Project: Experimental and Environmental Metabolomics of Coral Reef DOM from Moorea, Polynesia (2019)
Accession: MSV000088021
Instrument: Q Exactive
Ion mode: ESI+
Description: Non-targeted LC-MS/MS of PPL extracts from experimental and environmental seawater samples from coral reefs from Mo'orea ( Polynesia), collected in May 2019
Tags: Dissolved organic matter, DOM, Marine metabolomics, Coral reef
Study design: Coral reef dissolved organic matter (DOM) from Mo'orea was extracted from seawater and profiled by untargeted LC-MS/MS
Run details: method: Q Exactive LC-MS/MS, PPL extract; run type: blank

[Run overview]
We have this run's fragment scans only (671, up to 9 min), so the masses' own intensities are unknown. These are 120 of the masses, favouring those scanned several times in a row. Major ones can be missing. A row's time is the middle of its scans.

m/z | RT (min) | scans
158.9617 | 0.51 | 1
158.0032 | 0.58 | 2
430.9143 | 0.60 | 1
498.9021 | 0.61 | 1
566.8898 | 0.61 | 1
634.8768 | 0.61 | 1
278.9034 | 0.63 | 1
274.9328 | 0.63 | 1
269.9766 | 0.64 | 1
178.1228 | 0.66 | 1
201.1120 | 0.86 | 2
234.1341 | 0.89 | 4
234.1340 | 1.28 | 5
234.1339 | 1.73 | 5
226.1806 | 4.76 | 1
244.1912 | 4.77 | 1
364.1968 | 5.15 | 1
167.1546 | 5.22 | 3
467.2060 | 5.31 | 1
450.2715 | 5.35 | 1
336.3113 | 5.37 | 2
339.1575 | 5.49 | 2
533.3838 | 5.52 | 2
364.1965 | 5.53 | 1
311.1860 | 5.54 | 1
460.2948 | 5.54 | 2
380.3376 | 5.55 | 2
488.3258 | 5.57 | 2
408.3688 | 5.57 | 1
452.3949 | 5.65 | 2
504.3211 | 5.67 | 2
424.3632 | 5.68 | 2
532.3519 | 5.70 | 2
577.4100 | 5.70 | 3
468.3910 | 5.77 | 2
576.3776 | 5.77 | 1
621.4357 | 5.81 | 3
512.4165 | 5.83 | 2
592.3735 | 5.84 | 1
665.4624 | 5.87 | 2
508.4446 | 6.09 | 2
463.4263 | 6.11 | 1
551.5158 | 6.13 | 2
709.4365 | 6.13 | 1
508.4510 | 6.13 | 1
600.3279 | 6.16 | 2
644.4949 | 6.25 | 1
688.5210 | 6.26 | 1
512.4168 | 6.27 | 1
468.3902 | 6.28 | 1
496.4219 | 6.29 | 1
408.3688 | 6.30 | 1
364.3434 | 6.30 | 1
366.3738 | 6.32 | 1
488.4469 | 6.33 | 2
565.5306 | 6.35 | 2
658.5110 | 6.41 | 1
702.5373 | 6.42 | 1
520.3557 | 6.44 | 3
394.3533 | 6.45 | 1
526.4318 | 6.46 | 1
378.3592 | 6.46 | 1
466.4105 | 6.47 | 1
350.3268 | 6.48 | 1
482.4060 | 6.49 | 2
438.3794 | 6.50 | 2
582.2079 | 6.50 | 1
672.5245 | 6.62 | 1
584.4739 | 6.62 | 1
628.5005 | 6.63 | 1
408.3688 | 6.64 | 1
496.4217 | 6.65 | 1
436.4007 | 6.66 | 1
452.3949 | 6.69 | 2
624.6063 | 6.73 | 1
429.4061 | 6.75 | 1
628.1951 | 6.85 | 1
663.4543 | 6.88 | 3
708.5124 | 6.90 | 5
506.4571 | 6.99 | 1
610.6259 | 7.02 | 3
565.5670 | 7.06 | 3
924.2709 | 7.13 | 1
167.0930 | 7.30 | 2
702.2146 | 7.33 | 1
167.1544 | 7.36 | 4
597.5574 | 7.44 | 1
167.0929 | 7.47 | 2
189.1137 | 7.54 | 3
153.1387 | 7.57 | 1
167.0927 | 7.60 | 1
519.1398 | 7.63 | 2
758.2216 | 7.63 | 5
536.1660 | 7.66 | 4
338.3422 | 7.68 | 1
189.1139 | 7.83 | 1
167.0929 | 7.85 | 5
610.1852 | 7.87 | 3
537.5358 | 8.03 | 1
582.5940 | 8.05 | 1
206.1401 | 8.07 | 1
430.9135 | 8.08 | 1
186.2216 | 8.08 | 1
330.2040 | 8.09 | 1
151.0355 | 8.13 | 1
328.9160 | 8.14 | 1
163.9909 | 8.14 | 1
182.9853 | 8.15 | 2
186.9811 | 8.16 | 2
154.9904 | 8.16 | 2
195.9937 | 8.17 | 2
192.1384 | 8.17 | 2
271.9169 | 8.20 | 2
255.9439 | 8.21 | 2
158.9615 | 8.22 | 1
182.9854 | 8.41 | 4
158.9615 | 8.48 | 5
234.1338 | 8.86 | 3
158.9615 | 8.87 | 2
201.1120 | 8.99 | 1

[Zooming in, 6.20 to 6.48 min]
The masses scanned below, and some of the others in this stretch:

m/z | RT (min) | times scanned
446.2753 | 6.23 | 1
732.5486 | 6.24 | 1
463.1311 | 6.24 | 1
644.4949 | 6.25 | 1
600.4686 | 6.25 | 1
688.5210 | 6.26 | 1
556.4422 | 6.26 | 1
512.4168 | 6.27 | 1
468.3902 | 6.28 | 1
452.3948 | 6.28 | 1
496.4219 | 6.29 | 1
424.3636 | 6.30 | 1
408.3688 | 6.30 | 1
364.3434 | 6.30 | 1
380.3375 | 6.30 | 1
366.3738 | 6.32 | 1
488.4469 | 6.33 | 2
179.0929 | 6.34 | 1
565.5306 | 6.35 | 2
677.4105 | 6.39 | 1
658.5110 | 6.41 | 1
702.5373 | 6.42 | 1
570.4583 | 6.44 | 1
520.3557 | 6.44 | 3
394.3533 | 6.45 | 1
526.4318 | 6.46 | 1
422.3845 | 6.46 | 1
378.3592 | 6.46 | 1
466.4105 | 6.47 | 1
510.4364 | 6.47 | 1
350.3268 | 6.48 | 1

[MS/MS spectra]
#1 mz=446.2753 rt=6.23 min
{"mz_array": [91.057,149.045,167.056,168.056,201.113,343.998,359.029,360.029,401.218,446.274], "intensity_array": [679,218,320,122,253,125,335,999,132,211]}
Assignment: Tentative composition C22H40NO8+. This scan alone may not settle the call. Some main peaks are unassigned, so the spectrum may be mixed.

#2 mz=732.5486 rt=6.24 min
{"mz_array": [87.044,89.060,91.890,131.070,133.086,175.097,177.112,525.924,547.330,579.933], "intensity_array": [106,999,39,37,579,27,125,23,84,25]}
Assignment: [M+NH4]+ of C36H74O13; a weak lead is CCCCCCCCCCCCOCCOCCOCCOCCOCCOCCOCCOCCOCCOCCOCCOCCO or something close to it.
Fragment ions: 87.044 = C4H7O2+; 89.060 = C4H9O2+; 133.086 = C6H13O3+; 177.112 = C8H17O4+; 547.330 = C24H51O13+

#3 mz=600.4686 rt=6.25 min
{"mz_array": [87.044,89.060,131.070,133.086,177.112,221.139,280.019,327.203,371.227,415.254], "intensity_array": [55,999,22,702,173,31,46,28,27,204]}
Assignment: [M+NH4]+ of C30H62O10; probably Polidocanol, CCCCCCCCCCCCOCCOCCOCCOCCOCCOCCOCCOCCOCCO or a near isomer.
Fragment ions: 87.044 = C4H7O2+; 89.060 = C4H9O2+; 133.086 = C6H13O3+; 177.112 = C8H17O4+; 415.254 = C18H39O10+

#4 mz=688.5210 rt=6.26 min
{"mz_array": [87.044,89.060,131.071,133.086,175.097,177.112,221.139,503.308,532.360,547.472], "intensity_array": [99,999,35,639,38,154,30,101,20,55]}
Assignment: C34H74NO12+; most likely C34H70O12 as [M+NH4]+. No structure assigned.
Chance of each structure for C34H70O12 [M+NH4]+: 36% CCCCCCCCCCCCOCCOCCOCCOCCOCCOCCOCCOCCOCCOCCOCCO; 4% CCCCCCCCCCC(C)OCCOCCOCCOCCOCCOCCOCCOCCOCCOCCOCCO (in silico); 60% something else
Fragment ions: 87.044 = C4H7O2+; 89.060 = C4H9O2+; 133.086 = C6H13O3+; 177.112 = C8H17O4+; 503.308 = C22H47O12+

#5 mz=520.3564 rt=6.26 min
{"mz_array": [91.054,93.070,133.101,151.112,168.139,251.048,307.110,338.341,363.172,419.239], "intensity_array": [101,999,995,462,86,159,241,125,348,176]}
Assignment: [M+NH4]+ of C30H47O4P; best candidate, uncertain: bis(2,4-ditert-butylphenyl) ethyl phosphate, CCOP(=O)(Oc1ccc(C(C)(C)C)cc1C(C)(C)C)Oc1ccc(C(C)(C)C)cc1C(C)(C)C. This scan alone may not settle the call.
Chance of each structure for C30H47O4P [M+NH4]+: 66% bis(2,4-ditert-butylphenyl) ethyl phosphate, CCOP(=O)(Oc1ccc(C(C)(C)C)cc1C(C)(C)C)Oc1ccc(C(C)(C)C)cc1C(C)(C)C; 34% something else
Fragment ions: 91.054 = C7H7+; 93.070 = C7H9+; 133.101 = C10H13+; 151.112 = C10H15O+; 168.139 = C10H18NO+; 307.110 = C16H20O4P+; 338.341 = C22H44NO+; 363.172 = C20H28O4P+; 419.239 = C24H36O4P+

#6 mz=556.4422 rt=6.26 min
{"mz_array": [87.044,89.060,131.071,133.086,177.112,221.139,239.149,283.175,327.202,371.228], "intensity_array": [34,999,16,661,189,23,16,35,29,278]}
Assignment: [M+NH4]+ of C28H58O9; probably Octaethylene glycol monododecyl ether, CCCCCCCCCCCCOCCOCCOCCOCCOCCOCCOCCOCCO or a near isomer.
Fragment ions: 89.060 = C4H9O2+; 133.086 = C6H13O3+; 177.112 = C8H17O4+; 371.228 = C16H35O9+

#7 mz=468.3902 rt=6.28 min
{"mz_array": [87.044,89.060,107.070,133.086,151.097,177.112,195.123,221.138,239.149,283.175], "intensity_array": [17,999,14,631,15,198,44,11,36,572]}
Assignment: C24H54NO7+; most likely C24H50O7 as [M+NH4]+. No structure assigned.
Chance of each structure for C24H50O7 [M+NH4]+: 14% Hexaethylene glycol monododecyl ether, CCCCCCCCCCCCOCCOCCOCCOCCOCCOCCO; 10% CCCCCCCCCCC(C)OCCOCCOCCOCCOCCOCCO (in silico); 5% CC(C)CC(C)CC(CC(C)C)OCCOCCOCCOCCOCCOCCO; 71% something else
Fragment ions: 195.123 = C8H19O5+; 283.175 = C12H27O7+

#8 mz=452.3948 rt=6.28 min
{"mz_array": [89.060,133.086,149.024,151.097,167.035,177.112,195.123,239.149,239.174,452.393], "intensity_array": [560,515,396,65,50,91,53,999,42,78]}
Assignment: [M+NH4]+ of C24H50O6; probably CCCCCCCCCCCCCCOCCOCCOCCOCCOCCO or a near isomer.
Fragment ions: 151.097 = C6H15O4+; 195.123 = C8H19O5+; 239.149 = C10H23O6+; 452.393 = precursor

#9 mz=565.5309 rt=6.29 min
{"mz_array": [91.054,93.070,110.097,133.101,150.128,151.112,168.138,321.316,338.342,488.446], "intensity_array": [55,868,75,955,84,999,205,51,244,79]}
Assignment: Formula candidates: C35H69N2O3+, score 0.28. Fragments with one fitting formula: 150.128 C10H16N+, 133.101 C10H13+, 110.097 C7H12N+, 93.070 C7H9+, 91.054 C7H7+.

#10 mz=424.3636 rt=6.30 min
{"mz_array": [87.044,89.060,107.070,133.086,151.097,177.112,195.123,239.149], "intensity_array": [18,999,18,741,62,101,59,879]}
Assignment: [M+NH4]+ of C22H46O6; probably Laureth-5, CCCCCCCCCCCCOCCOCCOCCOCCOCCO or a near isomer. Class: Organooxygen compounds.
Chance of each structure for C22H46O6 [M+NH4]+: 49% Laureth-5, CCCCCCCCCCCCOCCOCCOCCOCCOCCO; 17% CCCCCCCCCCC(C)OCCOCCOCCOCCOCCO; 9% CCCCCCCCCC(CC)OCCOCCOCCOCCOCCO; 4% CCCCCCCC(CCCC)OCCOCCOCCOCCOCCO; 21% something else
Fragment ions: 151.097 = C6H15O4+; 195.123 = C8H19O5+; 239.149 = C10H23O6+

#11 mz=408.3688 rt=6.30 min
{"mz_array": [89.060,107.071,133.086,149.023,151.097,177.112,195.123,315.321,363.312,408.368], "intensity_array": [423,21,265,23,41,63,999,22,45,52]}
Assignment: C22H50NO5+; most likely C22H46O5 as [M+NH4]+. No structure assigned.
Chance of each structure for C22H46O5 [M+NH4]+: 30% 2-[2-[2-(2-tetradecoxyethoxy)ethoxy]ethoxy]ethanol, CCCCCCCCCCCCCCOCCOCCOCCOCCO; 3% CCCCCCCCCCCCC(C)OCCOCCOCCOCCO (in silico); 67% something else
Fragment ions: 151.097 = C6H15O4+; 195.123 = C8H19O5+; 363.312 = C20H43O5+ (loss of C2H7N); 408.368 = precursor

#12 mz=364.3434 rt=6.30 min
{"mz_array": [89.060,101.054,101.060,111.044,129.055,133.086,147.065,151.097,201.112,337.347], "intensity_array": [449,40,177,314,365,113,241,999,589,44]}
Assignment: C20H46NO4+; most likely C20H42O4 as [M+NH4]+. No structure assigned. Class: Organooxygen compounds.
Chance of each structure for C20H42O4 [M+NH4]+: 46% 2-[2-(2-tetradecoxyethoxy)ethoxy]ethanol, CCCCCCCCCCCCCCOCCOCCOCCO; 11% 2-[2-(2-tetradecan-2-yloxyethoxy)ethoxy]ethanol, CCCCCCCCCCCCC(C)OCCOCCOCCO; 43% something else
Fragment ions: 101.060 = C5H9O2+; 151.097 = C6H15O4+

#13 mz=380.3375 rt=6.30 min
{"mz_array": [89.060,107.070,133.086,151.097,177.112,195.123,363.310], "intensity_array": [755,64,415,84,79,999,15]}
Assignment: [M+NH4]+ of C20H42O5; a weak lead is 3,6,9,12-Tetraoxatetracosan-1-ol, CCCCCCCCCCCCOCCOCCOCCOCCO or something close to it.
Fragment ions: 107.070 = C4H11O3+; 151.097 = C6H15O4+; 195.123 = C8H19O5+

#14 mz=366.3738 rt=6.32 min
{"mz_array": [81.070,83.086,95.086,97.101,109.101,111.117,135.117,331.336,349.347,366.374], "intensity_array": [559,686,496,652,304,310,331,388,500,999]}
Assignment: C24H48NO+; most likely C24H47NO as [M+H]+. No structure assigned.
Fragment ions: 81.070 = C6H9+; 83.086 = C6H11+; 95.086 = C7H11+; 97.101 = C7H13+; 109.101 = C8H13+; 111.117 = C8H15+; 135.117 = C10H15+; 331.336 = C24H43+ (loss of H2O + NH3); 349.347 = C24H45O+ (loss of NH3); 366.374 = precursor

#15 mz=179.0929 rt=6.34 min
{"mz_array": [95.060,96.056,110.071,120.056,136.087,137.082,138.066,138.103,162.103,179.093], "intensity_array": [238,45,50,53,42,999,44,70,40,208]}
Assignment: C8H11N4O+; most likely C8H10N4O as [M+H]+. No structure assigned.
Chance of each structure for C8H10N4O [M+H]+: 11% CC(=O)Nc1c(C#N)c(C)nn1C (in silico); 89% something else
Fragment ions: 95.060 = C5H7N2+ (loss of C3H4N2O); 96.056 = C4H6N3+ (loss of C4H5NO); 110.071 = C5H8N3+ (loss of C3H3NO); 120.056 = C6H6N3+ (loss of C2H5NO); 136.087 = C7H10N3+ (loss of HNCO); 137.082 = C6H9N4+ (loss of C2H2O); 138.066 = C6H8N3O+ (loss of C2H3N); 179.093 = precursor

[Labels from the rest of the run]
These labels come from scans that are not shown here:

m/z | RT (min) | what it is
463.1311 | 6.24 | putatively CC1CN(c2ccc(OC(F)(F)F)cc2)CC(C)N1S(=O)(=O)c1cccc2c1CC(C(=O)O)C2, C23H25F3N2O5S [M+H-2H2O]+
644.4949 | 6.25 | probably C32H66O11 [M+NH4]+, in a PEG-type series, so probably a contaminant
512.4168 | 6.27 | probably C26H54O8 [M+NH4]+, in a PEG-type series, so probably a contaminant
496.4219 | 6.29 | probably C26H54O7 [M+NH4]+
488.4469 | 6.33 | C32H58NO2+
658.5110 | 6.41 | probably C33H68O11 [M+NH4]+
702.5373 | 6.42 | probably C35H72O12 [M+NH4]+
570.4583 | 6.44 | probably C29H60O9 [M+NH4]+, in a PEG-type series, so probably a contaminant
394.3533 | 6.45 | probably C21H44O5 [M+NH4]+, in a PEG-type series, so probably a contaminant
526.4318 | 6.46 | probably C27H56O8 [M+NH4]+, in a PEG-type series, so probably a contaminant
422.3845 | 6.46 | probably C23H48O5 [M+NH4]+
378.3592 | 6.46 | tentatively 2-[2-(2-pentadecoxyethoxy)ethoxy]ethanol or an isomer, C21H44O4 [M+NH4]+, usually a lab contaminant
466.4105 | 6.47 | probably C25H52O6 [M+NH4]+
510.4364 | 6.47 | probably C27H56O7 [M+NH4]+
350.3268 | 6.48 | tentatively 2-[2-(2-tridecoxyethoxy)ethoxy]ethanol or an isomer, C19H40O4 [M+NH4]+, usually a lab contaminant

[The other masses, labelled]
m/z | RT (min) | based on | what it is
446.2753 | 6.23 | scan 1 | tentatively C22H40NO8+ (the spectrum may be mixed)
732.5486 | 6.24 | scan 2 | tentatively CCCCCCCCCCCCOCCOCCOCCOCCOCCOCCOCCOCCOCCOCCOCCOCCO or an isomer, C36H74O13 [M+NH4]+, usually a lab contaminant
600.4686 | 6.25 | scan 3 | likely Polidocanol or an isomer, C30H62O10 [M+NH4]+, usually a lab contaminant
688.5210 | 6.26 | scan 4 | probably C34H70O12 [M+NH4]+, in a PEG-type series, so probably a contaminant
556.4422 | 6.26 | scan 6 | likely Octaethylene glycol monododecyl ether or an isomer, C28H58O9 [M+NH4]+, usually a lab contaminant
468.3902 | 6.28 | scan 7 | probably C24H50O7 [M+NH4]+, in a PEG-type series, so probably a contaminant
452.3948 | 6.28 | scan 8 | likely CCCCCCCCCCCCCCOCCOCCOCCOCCOCCO or an isomer, C24H50O6 [M+NH4]+, usually a lab contaminant
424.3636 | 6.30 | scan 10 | likely Laureth-5 or an isomer, C22H46O6 [M+NH4]+, usually a lab contaminant
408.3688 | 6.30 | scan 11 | probably C22H46O5 [M+NH4]+
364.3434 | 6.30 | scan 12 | probably C20H42O4 [M+NH4]+
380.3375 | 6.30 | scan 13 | tentatively 3,6,9,12-Tetraoxatetracosan-1-ol or an isomer, C20H42O5 [M+NH4]+, usually a lab contaminant
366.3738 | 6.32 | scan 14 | probably C24H47NO [M+H]+
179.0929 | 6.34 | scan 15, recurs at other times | probably C8H10N4O [M+H]+ (perhaps background, or a peak's tail)
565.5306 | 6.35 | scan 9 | unknown
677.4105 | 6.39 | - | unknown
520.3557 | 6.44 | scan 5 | tentatively bis(2,4-ditert-butylphenyl) ethyl phosphate, C30H47O4P [M+NH4]+, usually a lab contaminant